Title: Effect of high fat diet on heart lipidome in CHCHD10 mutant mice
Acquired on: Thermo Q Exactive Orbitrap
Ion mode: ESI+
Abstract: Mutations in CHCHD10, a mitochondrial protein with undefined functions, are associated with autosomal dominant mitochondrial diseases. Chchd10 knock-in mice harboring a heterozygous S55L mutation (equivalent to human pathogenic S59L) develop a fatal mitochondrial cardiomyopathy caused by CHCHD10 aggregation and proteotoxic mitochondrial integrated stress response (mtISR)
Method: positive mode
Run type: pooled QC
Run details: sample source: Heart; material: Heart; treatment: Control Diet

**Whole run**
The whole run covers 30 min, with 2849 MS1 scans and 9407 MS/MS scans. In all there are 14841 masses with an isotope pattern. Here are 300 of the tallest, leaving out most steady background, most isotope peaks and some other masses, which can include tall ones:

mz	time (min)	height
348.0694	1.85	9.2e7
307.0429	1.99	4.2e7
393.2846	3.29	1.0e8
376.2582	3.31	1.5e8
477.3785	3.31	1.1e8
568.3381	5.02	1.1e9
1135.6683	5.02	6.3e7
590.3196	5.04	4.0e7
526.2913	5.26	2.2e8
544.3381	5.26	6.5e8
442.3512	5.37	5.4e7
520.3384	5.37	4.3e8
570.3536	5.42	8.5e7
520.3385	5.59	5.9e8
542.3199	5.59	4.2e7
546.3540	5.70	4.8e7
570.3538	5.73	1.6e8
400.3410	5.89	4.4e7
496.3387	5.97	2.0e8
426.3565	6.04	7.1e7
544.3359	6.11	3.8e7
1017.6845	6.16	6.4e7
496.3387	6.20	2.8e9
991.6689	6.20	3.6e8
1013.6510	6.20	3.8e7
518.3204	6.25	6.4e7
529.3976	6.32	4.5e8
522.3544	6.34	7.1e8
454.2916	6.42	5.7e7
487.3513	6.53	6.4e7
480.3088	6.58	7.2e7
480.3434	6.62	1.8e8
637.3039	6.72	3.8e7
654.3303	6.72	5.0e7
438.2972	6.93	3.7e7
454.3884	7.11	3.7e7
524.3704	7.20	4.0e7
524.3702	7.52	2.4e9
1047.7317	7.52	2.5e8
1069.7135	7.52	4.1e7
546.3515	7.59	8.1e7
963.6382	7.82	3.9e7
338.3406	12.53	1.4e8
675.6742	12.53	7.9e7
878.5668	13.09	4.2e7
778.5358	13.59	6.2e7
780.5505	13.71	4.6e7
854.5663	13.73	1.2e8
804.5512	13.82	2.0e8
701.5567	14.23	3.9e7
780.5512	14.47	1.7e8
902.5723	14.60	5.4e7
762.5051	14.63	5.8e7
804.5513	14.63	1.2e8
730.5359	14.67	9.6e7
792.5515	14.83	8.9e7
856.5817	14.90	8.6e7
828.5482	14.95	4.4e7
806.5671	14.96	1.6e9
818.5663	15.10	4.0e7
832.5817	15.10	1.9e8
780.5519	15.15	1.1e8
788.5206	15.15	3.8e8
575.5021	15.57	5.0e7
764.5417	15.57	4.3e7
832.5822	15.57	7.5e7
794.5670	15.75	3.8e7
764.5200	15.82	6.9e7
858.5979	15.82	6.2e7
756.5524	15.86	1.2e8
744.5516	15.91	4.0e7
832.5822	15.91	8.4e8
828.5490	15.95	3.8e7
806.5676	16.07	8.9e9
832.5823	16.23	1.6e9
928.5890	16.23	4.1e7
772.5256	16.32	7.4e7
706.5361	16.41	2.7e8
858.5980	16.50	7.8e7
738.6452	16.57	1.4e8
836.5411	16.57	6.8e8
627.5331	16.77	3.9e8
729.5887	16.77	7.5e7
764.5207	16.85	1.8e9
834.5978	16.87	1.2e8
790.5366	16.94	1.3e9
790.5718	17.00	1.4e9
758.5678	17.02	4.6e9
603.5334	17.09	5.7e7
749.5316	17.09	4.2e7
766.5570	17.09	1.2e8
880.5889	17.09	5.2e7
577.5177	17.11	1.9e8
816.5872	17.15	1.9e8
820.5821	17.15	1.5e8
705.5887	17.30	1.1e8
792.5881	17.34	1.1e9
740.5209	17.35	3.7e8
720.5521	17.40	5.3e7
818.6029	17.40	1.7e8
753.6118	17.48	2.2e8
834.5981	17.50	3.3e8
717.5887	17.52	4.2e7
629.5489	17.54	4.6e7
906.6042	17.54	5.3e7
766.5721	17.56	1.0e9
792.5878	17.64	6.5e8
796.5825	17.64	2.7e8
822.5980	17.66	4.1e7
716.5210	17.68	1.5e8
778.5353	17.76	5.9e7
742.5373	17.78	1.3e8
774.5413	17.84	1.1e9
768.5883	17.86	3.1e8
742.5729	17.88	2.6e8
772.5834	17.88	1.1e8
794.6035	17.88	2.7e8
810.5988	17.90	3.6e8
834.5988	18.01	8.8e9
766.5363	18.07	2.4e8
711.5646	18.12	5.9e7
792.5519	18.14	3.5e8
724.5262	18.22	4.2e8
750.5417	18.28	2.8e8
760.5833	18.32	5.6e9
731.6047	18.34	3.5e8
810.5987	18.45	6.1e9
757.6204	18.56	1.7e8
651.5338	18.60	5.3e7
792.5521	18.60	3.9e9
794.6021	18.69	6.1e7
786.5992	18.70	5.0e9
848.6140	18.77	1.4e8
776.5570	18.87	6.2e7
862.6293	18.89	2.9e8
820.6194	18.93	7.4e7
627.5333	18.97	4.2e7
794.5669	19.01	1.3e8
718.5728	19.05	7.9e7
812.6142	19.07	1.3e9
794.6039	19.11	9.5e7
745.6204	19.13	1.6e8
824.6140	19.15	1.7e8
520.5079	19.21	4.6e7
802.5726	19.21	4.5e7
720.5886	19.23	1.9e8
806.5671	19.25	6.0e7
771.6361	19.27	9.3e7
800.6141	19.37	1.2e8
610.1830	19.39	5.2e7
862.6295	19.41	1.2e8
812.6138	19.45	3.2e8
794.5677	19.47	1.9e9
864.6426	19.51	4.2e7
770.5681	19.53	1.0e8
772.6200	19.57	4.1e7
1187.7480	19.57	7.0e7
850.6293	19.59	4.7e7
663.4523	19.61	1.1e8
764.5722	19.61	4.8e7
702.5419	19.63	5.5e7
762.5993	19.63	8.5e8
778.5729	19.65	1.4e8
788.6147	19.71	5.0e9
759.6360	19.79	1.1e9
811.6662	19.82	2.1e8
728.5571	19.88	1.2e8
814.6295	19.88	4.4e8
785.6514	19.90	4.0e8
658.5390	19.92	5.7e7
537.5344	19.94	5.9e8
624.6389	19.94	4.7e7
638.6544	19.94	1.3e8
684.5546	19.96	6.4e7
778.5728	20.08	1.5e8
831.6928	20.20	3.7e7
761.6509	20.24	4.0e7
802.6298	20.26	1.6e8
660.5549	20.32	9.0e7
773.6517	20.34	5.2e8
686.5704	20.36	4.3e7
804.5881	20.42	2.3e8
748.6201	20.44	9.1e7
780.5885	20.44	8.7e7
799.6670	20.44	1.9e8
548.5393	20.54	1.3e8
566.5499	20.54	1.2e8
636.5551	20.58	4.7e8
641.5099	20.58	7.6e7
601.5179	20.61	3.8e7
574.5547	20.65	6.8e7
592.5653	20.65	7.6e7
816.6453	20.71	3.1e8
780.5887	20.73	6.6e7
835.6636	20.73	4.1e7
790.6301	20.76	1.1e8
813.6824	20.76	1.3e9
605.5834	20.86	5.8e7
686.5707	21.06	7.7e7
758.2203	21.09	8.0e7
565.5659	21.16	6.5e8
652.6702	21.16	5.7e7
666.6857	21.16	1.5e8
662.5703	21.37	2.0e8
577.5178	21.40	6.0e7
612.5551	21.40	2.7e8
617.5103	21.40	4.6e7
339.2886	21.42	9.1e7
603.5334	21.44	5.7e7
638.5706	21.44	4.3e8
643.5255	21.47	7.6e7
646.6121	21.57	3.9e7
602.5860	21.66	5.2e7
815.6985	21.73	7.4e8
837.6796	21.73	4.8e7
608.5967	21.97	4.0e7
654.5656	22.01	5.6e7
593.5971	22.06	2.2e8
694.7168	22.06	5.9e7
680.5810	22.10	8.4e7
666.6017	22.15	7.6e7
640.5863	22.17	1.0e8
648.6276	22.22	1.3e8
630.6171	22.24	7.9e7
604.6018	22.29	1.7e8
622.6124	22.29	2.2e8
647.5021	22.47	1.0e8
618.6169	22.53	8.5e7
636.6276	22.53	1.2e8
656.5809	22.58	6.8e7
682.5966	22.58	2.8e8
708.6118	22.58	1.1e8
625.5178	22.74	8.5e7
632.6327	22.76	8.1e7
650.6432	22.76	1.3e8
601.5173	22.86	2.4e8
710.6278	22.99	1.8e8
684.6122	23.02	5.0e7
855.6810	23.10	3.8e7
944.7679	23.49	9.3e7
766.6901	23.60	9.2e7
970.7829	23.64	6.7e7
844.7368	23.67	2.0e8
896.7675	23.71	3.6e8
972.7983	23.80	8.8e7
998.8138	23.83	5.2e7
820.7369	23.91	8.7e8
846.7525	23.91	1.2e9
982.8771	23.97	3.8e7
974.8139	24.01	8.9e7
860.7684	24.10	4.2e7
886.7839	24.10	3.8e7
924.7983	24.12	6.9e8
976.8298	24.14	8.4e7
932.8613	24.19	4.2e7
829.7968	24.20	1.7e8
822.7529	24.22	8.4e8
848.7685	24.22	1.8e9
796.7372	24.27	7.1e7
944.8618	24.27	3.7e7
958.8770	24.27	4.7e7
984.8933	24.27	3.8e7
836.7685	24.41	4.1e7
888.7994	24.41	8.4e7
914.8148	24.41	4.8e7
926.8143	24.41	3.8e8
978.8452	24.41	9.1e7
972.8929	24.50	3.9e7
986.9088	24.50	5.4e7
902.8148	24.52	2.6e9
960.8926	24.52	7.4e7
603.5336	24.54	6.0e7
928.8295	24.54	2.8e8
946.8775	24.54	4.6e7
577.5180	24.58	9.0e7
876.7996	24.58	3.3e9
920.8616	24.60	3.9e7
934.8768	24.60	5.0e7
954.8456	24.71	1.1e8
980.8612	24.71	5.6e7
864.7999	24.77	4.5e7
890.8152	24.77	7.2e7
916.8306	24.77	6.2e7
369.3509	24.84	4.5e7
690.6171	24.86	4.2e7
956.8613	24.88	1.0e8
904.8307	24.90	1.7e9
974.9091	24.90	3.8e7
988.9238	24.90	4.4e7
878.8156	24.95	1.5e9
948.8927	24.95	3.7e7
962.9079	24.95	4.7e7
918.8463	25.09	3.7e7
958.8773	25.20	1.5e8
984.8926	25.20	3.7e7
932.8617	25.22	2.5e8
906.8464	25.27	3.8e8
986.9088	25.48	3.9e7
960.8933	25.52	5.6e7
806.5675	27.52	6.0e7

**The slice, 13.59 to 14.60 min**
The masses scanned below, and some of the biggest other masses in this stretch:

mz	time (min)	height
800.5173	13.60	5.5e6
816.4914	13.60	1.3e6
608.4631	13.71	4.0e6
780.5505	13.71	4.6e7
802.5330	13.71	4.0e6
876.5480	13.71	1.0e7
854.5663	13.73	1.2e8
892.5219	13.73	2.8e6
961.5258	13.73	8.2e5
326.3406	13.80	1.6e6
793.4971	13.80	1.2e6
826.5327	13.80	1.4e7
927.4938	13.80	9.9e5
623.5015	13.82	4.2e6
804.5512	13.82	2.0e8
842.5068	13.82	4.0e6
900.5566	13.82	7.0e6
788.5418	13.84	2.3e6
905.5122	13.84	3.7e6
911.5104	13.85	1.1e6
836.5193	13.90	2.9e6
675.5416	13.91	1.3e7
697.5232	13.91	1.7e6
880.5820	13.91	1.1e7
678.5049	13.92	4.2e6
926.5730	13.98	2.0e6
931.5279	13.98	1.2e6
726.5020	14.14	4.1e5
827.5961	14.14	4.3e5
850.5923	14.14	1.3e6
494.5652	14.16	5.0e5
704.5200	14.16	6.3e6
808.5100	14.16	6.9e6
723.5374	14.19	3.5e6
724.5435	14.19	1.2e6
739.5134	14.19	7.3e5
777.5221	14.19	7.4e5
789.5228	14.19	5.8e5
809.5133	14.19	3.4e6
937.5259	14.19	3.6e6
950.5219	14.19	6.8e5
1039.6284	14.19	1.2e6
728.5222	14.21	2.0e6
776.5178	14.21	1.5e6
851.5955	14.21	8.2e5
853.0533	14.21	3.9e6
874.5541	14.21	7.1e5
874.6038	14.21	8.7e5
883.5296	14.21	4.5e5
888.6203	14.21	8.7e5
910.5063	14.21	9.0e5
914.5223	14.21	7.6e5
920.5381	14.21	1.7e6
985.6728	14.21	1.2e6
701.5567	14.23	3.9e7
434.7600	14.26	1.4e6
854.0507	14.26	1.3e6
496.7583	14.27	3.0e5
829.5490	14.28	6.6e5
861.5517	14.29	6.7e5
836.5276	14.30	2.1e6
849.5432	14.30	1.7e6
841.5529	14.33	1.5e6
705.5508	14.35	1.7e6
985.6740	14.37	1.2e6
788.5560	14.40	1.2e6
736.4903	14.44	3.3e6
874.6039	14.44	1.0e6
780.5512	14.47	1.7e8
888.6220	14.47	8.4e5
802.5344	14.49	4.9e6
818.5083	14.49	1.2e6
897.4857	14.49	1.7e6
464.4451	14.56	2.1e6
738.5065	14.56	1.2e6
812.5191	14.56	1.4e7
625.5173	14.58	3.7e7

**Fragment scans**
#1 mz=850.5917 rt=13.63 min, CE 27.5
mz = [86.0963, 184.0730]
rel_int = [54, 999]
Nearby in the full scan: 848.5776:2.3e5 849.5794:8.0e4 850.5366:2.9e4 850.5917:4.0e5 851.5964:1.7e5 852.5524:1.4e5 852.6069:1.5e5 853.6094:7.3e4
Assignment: C48H85NO9P+; most likely C48H84NO9P as [M+H]+. No structure assigned. Estimated probability 0.89. Likely class: Glycerophospholipids.
Annotated peaks: m/z 86.0963 C5H12N+

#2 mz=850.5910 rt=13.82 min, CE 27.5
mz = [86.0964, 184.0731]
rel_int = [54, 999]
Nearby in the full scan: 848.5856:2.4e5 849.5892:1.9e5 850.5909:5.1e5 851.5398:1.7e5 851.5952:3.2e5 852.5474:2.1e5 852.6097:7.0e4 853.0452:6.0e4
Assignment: C48H85NO9P+; most likely C48H84NO9P as [M+H]+. No structure assigned. Estimated probability 0.89. Likely class: Glycerophospholipids.
Annotated peaks: m/z 86.0964 C5H12N+

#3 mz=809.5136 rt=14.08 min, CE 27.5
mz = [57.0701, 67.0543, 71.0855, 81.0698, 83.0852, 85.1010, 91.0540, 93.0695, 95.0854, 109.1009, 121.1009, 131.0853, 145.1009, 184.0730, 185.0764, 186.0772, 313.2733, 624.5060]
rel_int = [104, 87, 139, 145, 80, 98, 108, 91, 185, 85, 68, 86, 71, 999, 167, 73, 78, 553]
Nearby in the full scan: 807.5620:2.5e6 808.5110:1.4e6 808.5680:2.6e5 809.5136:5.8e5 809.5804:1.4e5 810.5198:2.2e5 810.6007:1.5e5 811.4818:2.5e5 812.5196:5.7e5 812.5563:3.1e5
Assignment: Likely the lipid PS 38:6 (C44H74NO10P, [M+H]+). What was isolated is the M+1 isotope of that ion. Estimated probability 0.89.

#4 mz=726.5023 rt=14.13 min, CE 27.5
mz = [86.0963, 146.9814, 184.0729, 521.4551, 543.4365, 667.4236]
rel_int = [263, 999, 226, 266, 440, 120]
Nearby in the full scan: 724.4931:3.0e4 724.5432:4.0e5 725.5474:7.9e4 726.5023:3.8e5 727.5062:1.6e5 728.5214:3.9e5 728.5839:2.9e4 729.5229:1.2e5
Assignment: C38H74NNaO8P+; most likely C38H74NO8P as [M+Na]+. No structure assigned. Estimated probability 0.85. Likely class: Glycerophospholipids.
Annotated peaks: m/z 86.0963 C5H12N+; m/z 146.9814 C2H5NaO4P+; m/z 543.4365 C33H60NaO4+

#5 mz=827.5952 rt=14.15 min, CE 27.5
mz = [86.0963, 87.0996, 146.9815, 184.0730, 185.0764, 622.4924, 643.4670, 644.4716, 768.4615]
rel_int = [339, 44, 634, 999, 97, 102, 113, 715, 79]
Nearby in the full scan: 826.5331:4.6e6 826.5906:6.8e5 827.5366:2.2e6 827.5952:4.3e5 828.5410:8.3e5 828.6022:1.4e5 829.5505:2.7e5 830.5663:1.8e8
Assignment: Likely the lipid PC 38:4;O (C46H84NO9P, [M+H]+). What was isolated is the M+1 isotope of that ion. Estimated probability 0.72. The spectrum may be mixed.

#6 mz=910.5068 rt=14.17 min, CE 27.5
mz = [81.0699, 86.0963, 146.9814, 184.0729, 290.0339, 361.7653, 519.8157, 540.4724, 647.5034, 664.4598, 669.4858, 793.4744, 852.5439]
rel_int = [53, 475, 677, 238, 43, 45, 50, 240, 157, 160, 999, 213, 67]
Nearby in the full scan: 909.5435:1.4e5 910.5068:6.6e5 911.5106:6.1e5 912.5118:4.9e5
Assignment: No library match. No formula scored well. Small ions: 86.0963 C5H12N+, 81.0699 C6H9+.

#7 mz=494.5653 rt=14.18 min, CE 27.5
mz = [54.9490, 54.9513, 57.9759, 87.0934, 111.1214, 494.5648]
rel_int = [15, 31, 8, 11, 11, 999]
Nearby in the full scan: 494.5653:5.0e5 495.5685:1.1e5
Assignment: Reads as inorganic or metal-containing ion. Estimated probability 0.65.

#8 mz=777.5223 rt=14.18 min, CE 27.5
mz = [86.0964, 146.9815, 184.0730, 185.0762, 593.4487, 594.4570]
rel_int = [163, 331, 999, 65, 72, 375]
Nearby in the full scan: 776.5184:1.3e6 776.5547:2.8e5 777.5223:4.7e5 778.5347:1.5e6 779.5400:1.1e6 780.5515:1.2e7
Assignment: The ion is C42H76NNaO8P+. What was isolated is the M+1 isotope of that ion. Estimated probability 0.97.

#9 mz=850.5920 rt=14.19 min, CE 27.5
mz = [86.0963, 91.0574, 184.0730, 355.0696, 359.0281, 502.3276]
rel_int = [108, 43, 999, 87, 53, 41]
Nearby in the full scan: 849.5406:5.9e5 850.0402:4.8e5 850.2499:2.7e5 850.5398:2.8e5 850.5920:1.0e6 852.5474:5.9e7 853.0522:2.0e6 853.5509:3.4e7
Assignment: C48H85NO9P+; most likely C48H84NO9P as [M+H]+. No structure assigned. Estimated probability 0.87. Likely class: Glycerophospholipids. The spectrum may be mixed.
Annotated peaks: m/z 86.0963 C5H12N+; m/z 502.3276 C26H49NO6P+

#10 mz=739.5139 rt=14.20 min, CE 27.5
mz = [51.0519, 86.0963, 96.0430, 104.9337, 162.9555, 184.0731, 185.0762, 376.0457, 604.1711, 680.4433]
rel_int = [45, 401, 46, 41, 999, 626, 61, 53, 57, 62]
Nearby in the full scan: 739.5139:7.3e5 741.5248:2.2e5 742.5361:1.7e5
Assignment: Likely the lipid SM 34:2;O2 (C39H77N2O6P, [M+K]+). Another ion of the same compound would help confirm this. Estimated probability 0.78.
Annotated peaks: m/z 86.0963 C5H12N+; m/z 162.9555 C2H5KO4P+

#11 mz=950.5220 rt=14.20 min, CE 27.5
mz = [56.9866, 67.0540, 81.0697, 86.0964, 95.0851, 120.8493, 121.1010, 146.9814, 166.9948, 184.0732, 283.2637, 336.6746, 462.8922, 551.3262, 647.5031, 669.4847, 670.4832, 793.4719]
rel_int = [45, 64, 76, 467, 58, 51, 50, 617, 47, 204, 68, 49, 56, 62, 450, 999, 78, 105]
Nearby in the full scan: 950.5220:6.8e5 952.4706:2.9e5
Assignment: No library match. No formula scored well. Small ions: 121.1010 C9H13+, 95.0851 C7H11+, 86.0964 C5H12N+, 81.0697 C6H9+, 67.0540 C5H7+.

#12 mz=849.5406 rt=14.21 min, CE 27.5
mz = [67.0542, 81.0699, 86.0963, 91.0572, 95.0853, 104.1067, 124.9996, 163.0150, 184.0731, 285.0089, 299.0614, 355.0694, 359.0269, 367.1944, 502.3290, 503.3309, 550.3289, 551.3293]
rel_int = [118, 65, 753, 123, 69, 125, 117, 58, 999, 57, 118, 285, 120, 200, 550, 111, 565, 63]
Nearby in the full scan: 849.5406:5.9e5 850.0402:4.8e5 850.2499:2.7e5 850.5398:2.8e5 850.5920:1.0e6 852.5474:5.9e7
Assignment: Ion formula probably C46H78N2O10P+. Another ion of the same compound would help confirm this. Estimated probability 0.76. The spectrum may be mixed.
Annotated peaks: m/z 67.0542 C5H7+; m/z 81.0699 C6H9+; m/z 86.0963 C5H12N+; m/z 95.0853 C7H11+; m/z 104.1067 C5H14NO+; m/z 124.9996 C2H6O4P+; m/z 163.0150 C5H8O4P+; m/z 355.0694 C14H16N2O7P+; m/z 359.0269 C12H12N2O9P+; m/z 502.3290 C26H49NO6P+; m/z 550.3289 C30H49NO6P+

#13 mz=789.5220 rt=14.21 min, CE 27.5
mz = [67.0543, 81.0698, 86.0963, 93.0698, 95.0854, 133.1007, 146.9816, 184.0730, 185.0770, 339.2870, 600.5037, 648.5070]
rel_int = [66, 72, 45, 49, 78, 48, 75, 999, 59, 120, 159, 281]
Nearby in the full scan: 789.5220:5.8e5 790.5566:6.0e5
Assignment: Ion formula probably C45H75NO8P+. Estimated probability 0.89. Likely class: Glycerophospholipids. What was isolated is the M+1 isotope of that ion.

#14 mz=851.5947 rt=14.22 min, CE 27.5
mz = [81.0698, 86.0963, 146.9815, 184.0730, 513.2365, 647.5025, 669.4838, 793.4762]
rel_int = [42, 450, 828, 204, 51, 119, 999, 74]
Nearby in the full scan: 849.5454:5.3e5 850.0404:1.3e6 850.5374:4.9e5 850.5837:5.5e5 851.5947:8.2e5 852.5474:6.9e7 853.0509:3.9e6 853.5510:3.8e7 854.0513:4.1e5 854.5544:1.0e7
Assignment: Likely the lipid PC 40:6;O (C48H84NO9P, [M+H]+). What was isolated is the M+1 isotope of that ion. Estimated probability 0.78.

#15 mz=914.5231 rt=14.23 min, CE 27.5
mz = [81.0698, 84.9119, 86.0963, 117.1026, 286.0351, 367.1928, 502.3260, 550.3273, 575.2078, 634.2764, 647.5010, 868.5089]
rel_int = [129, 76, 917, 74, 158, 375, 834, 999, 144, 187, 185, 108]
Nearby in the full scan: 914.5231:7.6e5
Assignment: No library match. No formula scored well. Small ions: 117.1026 C5H13N2O+, 86.0963 C5H12N+, 81.0698 C6H9+.

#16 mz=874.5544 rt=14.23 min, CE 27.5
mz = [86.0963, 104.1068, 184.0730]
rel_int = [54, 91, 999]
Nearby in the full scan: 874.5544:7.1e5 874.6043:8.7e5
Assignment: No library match. No formula scored well. Small ions: 104.1068 C5H14NO+, 86.0963 C5H12N+. The spectrum may be mixed.

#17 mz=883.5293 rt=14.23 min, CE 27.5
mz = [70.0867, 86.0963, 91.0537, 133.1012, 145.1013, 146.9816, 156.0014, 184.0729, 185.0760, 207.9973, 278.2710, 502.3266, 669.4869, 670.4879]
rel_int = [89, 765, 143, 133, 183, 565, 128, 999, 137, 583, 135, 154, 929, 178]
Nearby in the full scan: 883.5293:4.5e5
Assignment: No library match. No formula scored well. Small ions: 145.1013 C11H13+, 133.1012 C10H13+, 91.0537 C7H7+, 86.0963 C5H12N+.

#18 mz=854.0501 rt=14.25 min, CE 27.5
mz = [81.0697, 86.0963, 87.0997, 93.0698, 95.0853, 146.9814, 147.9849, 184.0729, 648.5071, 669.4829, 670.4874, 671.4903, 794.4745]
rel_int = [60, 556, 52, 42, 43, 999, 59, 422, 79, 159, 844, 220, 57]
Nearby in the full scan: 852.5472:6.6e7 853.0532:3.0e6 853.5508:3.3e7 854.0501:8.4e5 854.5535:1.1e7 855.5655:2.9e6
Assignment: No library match. No formula scored well. Small ions: 86.0963 C5H12N+, 81.0697 C6H9+. The spectrum may be mixed.

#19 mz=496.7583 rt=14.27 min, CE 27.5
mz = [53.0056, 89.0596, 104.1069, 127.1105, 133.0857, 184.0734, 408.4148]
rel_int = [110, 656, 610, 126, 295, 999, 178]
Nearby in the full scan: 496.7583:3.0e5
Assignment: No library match. No formula scored well. Small ions: 133.0857 C6H13O3+, 104.1069 C5H14NO+, 89.0596 C4H9O2+.

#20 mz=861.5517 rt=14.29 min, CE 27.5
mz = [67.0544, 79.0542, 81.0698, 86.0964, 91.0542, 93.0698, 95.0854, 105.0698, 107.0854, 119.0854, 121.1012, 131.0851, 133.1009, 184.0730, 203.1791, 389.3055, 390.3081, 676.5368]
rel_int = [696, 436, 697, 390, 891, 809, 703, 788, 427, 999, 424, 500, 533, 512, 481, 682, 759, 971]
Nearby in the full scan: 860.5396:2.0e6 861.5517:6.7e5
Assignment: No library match. No formula scored well. Small ions: 133.1009 C10H13+, 131.0851 C10H11+, 121.1012 C9H13+, 119.0854 C9H11+, 107.0854 C8H11+, 105.0698 C8H9+, 95.0854 C7H11+, 93.0698 C7H9+, 91.0542 C7H7+, 86.0964 C5H12N+, 81.0698 C6H9+, 79.0542 C6H7+, 67.0544 C5H7+.

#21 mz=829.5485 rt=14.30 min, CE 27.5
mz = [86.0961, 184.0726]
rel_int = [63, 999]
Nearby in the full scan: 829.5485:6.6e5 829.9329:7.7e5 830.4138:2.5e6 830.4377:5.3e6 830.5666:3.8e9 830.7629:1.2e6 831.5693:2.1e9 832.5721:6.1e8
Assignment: Ion formula probably C47H78N2O8P+. Another ion of the same compound would help confirm this. Estimated probability 0.54. The spectrum may be mixed.
Annotated peaks: m/z 86.0961 C5H12N+

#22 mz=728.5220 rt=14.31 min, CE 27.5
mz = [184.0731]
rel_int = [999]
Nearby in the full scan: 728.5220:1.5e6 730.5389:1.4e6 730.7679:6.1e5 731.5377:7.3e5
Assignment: [M+H]+ of PC 32:3, C40H74NO8P. Estimated probability 0.97.

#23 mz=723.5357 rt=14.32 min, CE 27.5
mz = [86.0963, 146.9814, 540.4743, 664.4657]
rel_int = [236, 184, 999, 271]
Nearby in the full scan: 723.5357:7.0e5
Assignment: Comes out with scan 10, and together they fit one molecule, C39H77N2O6P, as [M+K]+ there and [M+Na]+ here. [M+Na]+ of SM 34:2;O2, C39H77N2O6P. Estimated probability 0.99.
Annotated peaks: m/z 86.0963 C5H12N+; m/z 146.9814 C2H5NaO4P+; m/z 540.4743 C34H63NNaO2+; m/z 664.4657 C36H68NNaO6P+

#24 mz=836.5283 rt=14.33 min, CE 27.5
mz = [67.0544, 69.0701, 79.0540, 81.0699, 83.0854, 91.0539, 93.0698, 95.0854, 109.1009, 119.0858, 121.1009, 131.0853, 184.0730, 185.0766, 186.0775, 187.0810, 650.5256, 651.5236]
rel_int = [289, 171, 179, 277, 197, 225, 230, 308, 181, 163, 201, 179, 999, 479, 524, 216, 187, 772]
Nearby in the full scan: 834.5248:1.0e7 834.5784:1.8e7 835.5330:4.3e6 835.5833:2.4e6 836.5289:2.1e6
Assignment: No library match. No formula scored well. Small ions: 131.0853 C10H11+, 121.1009 C9H13+, 119.0858 C9H11+, 109.1009 C8H13+, 95.0854 C7H11+, 93.0698 C7H9+, 91.0539 C7H7+, 83.0854 C6H11+, 81.0699 C6H9+, 79.0540 C6H7+, 69.0701 C5H9+, 67.0544 C5H7+.

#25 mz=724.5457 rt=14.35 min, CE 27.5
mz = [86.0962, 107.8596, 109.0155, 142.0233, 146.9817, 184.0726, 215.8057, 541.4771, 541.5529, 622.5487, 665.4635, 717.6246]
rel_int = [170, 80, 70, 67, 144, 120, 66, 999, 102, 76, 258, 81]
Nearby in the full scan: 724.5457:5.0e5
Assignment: Likely the lipid SM 34:2;O2 (C39H77N2O6P, [M+Na]+). What was isolated is the M+1 isotope of that ion. Estimated probability 0.83.

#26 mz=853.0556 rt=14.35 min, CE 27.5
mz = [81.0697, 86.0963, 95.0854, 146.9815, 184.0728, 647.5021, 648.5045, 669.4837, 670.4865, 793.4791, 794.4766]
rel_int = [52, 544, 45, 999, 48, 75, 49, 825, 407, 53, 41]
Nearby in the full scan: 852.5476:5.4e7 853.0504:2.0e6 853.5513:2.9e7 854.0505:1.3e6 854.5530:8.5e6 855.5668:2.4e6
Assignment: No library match. No formula scored well. Small ions: 86.0963 C5H12N+, 81.0697 C6H9+. The spectrum may be mixed.

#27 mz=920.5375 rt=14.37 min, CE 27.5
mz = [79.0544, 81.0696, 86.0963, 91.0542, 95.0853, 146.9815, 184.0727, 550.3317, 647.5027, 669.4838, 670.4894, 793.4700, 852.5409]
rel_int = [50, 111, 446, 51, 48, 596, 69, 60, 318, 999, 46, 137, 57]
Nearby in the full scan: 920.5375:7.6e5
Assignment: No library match. No formula scored well. Small ions: 91.0542 C7H7+, 86.0963 C5H12N+, 81.0696 C6H9+.

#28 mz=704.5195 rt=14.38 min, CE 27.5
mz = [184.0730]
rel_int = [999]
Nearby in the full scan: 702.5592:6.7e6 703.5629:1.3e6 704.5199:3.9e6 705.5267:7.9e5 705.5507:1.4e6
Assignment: This mass peaks at the same time as that of scan 4, and the two masses fit one molecule, C38H74NO8P, as [M+Na]+ there and [M+H]+ here. phosphatidylcholine; PC 30:1; C38H74NO8P; [M+H]+.

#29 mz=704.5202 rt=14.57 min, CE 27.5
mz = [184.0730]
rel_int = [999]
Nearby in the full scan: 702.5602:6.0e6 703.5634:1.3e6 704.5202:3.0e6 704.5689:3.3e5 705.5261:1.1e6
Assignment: This mass peaks at the same time as that of scan 4, and the two masses fit one molecule, C38H74NO8P, as [M+Na]+ there and [M+H]+ here. [M+H]+ of PC 30:1, C38H74NO8P. Estimated probability 0.98.

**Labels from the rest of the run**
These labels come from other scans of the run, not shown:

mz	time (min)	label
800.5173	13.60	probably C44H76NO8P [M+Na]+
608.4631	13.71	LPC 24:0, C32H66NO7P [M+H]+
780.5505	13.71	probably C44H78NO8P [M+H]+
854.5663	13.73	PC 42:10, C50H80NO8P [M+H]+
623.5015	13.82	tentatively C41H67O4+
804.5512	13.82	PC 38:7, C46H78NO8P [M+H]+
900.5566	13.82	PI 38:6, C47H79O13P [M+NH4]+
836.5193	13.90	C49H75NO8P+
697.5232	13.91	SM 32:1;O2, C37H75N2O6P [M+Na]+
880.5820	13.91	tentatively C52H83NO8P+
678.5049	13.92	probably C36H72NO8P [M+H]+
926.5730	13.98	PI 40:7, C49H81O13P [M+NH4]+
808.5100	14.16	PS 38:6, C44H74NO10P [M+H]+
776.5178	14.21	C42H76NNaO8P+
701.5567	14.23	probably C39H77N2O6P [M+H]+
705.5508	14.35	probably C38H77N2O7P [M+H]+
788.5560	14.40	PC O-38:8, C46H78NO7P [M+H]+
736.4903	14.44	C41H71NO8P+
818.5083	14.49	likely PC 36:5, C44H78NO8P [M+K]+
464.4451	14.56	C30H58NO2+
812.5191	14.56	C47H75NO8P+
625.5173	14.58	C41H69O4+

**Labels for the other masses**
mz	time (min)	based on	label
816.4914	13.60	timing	probably [M+K]+ of the molecule that gives 800.5173 (C44H76NO8P)
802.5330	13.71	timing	probably [M+Na]+ of the molecule that gives 780.5505 (C44H78NO8P)
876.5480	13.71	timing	probably [M+Na]+ of the molecule that gives 854.5663 (PC 42:10)
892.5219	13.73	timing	probably [M+K]+ of the molecule that gives 854.5663 (PC 42:10)
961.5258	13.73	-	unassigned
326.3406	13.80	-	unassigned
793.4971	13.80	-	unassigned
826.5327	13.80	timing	probably [M+Na]+ of the molecule that gives 804.5512 (PC 38:7)
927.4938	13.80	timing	probably [M+2Na-H]+ of the molecule that gives 900.5566 (PI 38:6)
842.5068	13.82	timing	probably [M+K]+ of the molecule that gives 804.5512 (PC 38:7)
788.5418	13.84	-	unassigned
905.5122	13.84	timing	probably [M+Na]+ of the molecule that gives 900.5566 (PI 38:6)
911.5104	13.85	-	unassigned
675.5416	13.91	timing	probably [M+H]+ of the molecule that gives 697.5232 (SM 32:1;O2)
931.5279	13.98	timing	probably [M+Na]+ of the molecule that gives 926.5730 (PI 40:7)
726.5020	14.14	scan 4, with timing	probably [M+Na]+ of the molecule that gives 704.5200 (PC 30:1)
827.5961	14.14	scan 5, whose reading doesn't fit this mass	unassigned
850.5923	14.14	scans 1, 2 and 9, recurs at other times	probably C48H84NO9P [M+H]+ (perhaps background, or a peak's tail)
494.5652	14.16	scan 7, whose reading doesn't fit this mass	unassigned
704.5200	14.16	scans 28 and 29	PC 30:1, C38H74NO8P [M+H]+
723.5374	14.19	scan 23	SM 34:2;O2, C39H77N2O6P [M+Na]+
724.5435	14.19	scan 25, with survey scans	probably an isotope peak of 723.5374
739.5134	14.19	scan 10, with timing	probably [M+K]+ of the molecule that gives 723.5374 (SM 34:2;O2)
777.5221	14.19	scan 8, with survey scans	probably an isotope peak of 776.5178
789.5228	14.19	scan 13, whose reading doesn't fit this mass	unassigned
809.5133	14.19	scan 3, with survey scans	probably an isotope peak of 808.5100
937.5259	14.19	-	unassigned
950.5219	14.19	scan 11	unassigned
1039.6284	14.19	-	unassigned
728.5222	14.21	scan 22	PC 32:3, C40H74NO8P [M+H]+
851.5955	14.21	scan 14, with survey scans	probably an isotope peak of 850.5923
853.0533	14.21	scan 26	unassigned
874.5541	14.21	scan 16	unassigned
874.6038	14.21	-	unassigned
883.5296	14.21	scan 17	unassigned
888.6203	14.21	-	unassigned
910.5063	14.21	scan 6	unassigned
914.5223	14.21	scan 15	unassigned
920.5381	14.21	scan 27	unassigned
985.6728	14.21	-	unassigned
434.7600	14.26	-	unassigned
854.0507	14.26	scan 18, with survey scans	probably an isotope peak of 853.0533
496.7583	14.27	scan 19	unassigned
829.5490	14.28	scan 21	tentatively C47H78N2O8P+ (the spectrum may be mixed)
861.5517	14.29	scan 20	unassigned
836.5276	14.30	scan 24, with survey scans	probably an isotope peak of 834.5250
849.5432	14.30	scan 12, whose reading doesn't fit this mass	unassigned
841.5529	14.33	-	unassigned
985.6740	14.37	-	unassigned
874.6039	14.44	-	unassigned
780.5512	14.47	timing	probably [M+H]+ of the molecule that gives 818.5083 (likely PC 36:5)
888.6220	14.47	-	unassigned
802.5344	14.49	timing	probably [M+Na]+ of the molecule that gives 818.5083 (likely PC 36:5)
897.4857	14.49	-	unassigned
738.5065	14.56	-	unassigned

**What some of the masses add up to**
- At 13.60 min, 2 masses probably come from one molecule, C44H76NO8P: 800.5173 [M+Na]+ and 816.4914 [M+K]+.
- At 13.71 min, 2 masses probably come from one molecule, C44H78NO8P: 780.5505 [M+H]+ and 802.5330 [M+Na]+.
- At 13.73 min, 3 masses probably come from one molecule, PC 42:10 (C50H80NO8P): 854.5663 [M+H]+, 876.5480 [M+Na]+ and 892.5219 [M+K]+.
- At 13.82 min, 3 masses probably come from one molecule, PC 38:7 (C46H78NO8P): 804.5512 [M+H]+, 826.5327 [M+Na]+ and 842.5068 [M+K]+.
- At 13.82 min, 3 masses probably come from one molecule, PI 38:6 (C47H79O13P): 900.5566 [M+NH4]+, 905.5122 [M+Na]+ and 927.4938 [M+2Na-H]+.
- At 13.91 min, 2 masses probably come from one molecule, SM 32:1;O2 (C37H75N2O6P): 697.5232 [M+Na]+ and 675.5416 [M+H]+.
- At 13.98 min, 2 masses probably come from one molecule, PI 40:7 (C49H81O13P): 926.5730 [M+NH4]+ and 931.5279 [M+Na]+.
- At 14.16 min, 2 masses probably come from one molecule, PC 30:1 (C38H74NO8P): 704.5200 [M+H]+ and 726.5020 [M+Na]+.
- At 14.19 min, 2 masses probably come from one molecule, SM 34:2;O2 (C39H77N2O6P): 723.5374 [M+Na]+ and 739.5134 [M+K]+.
- At 14.49 min, 3 masses probably come from one molecule, likely PC 36:5 (C44H78NO8P): 818.5083 [M+K]+, 780.5512 [M+H]+ and 802.5344 [M+Na]+.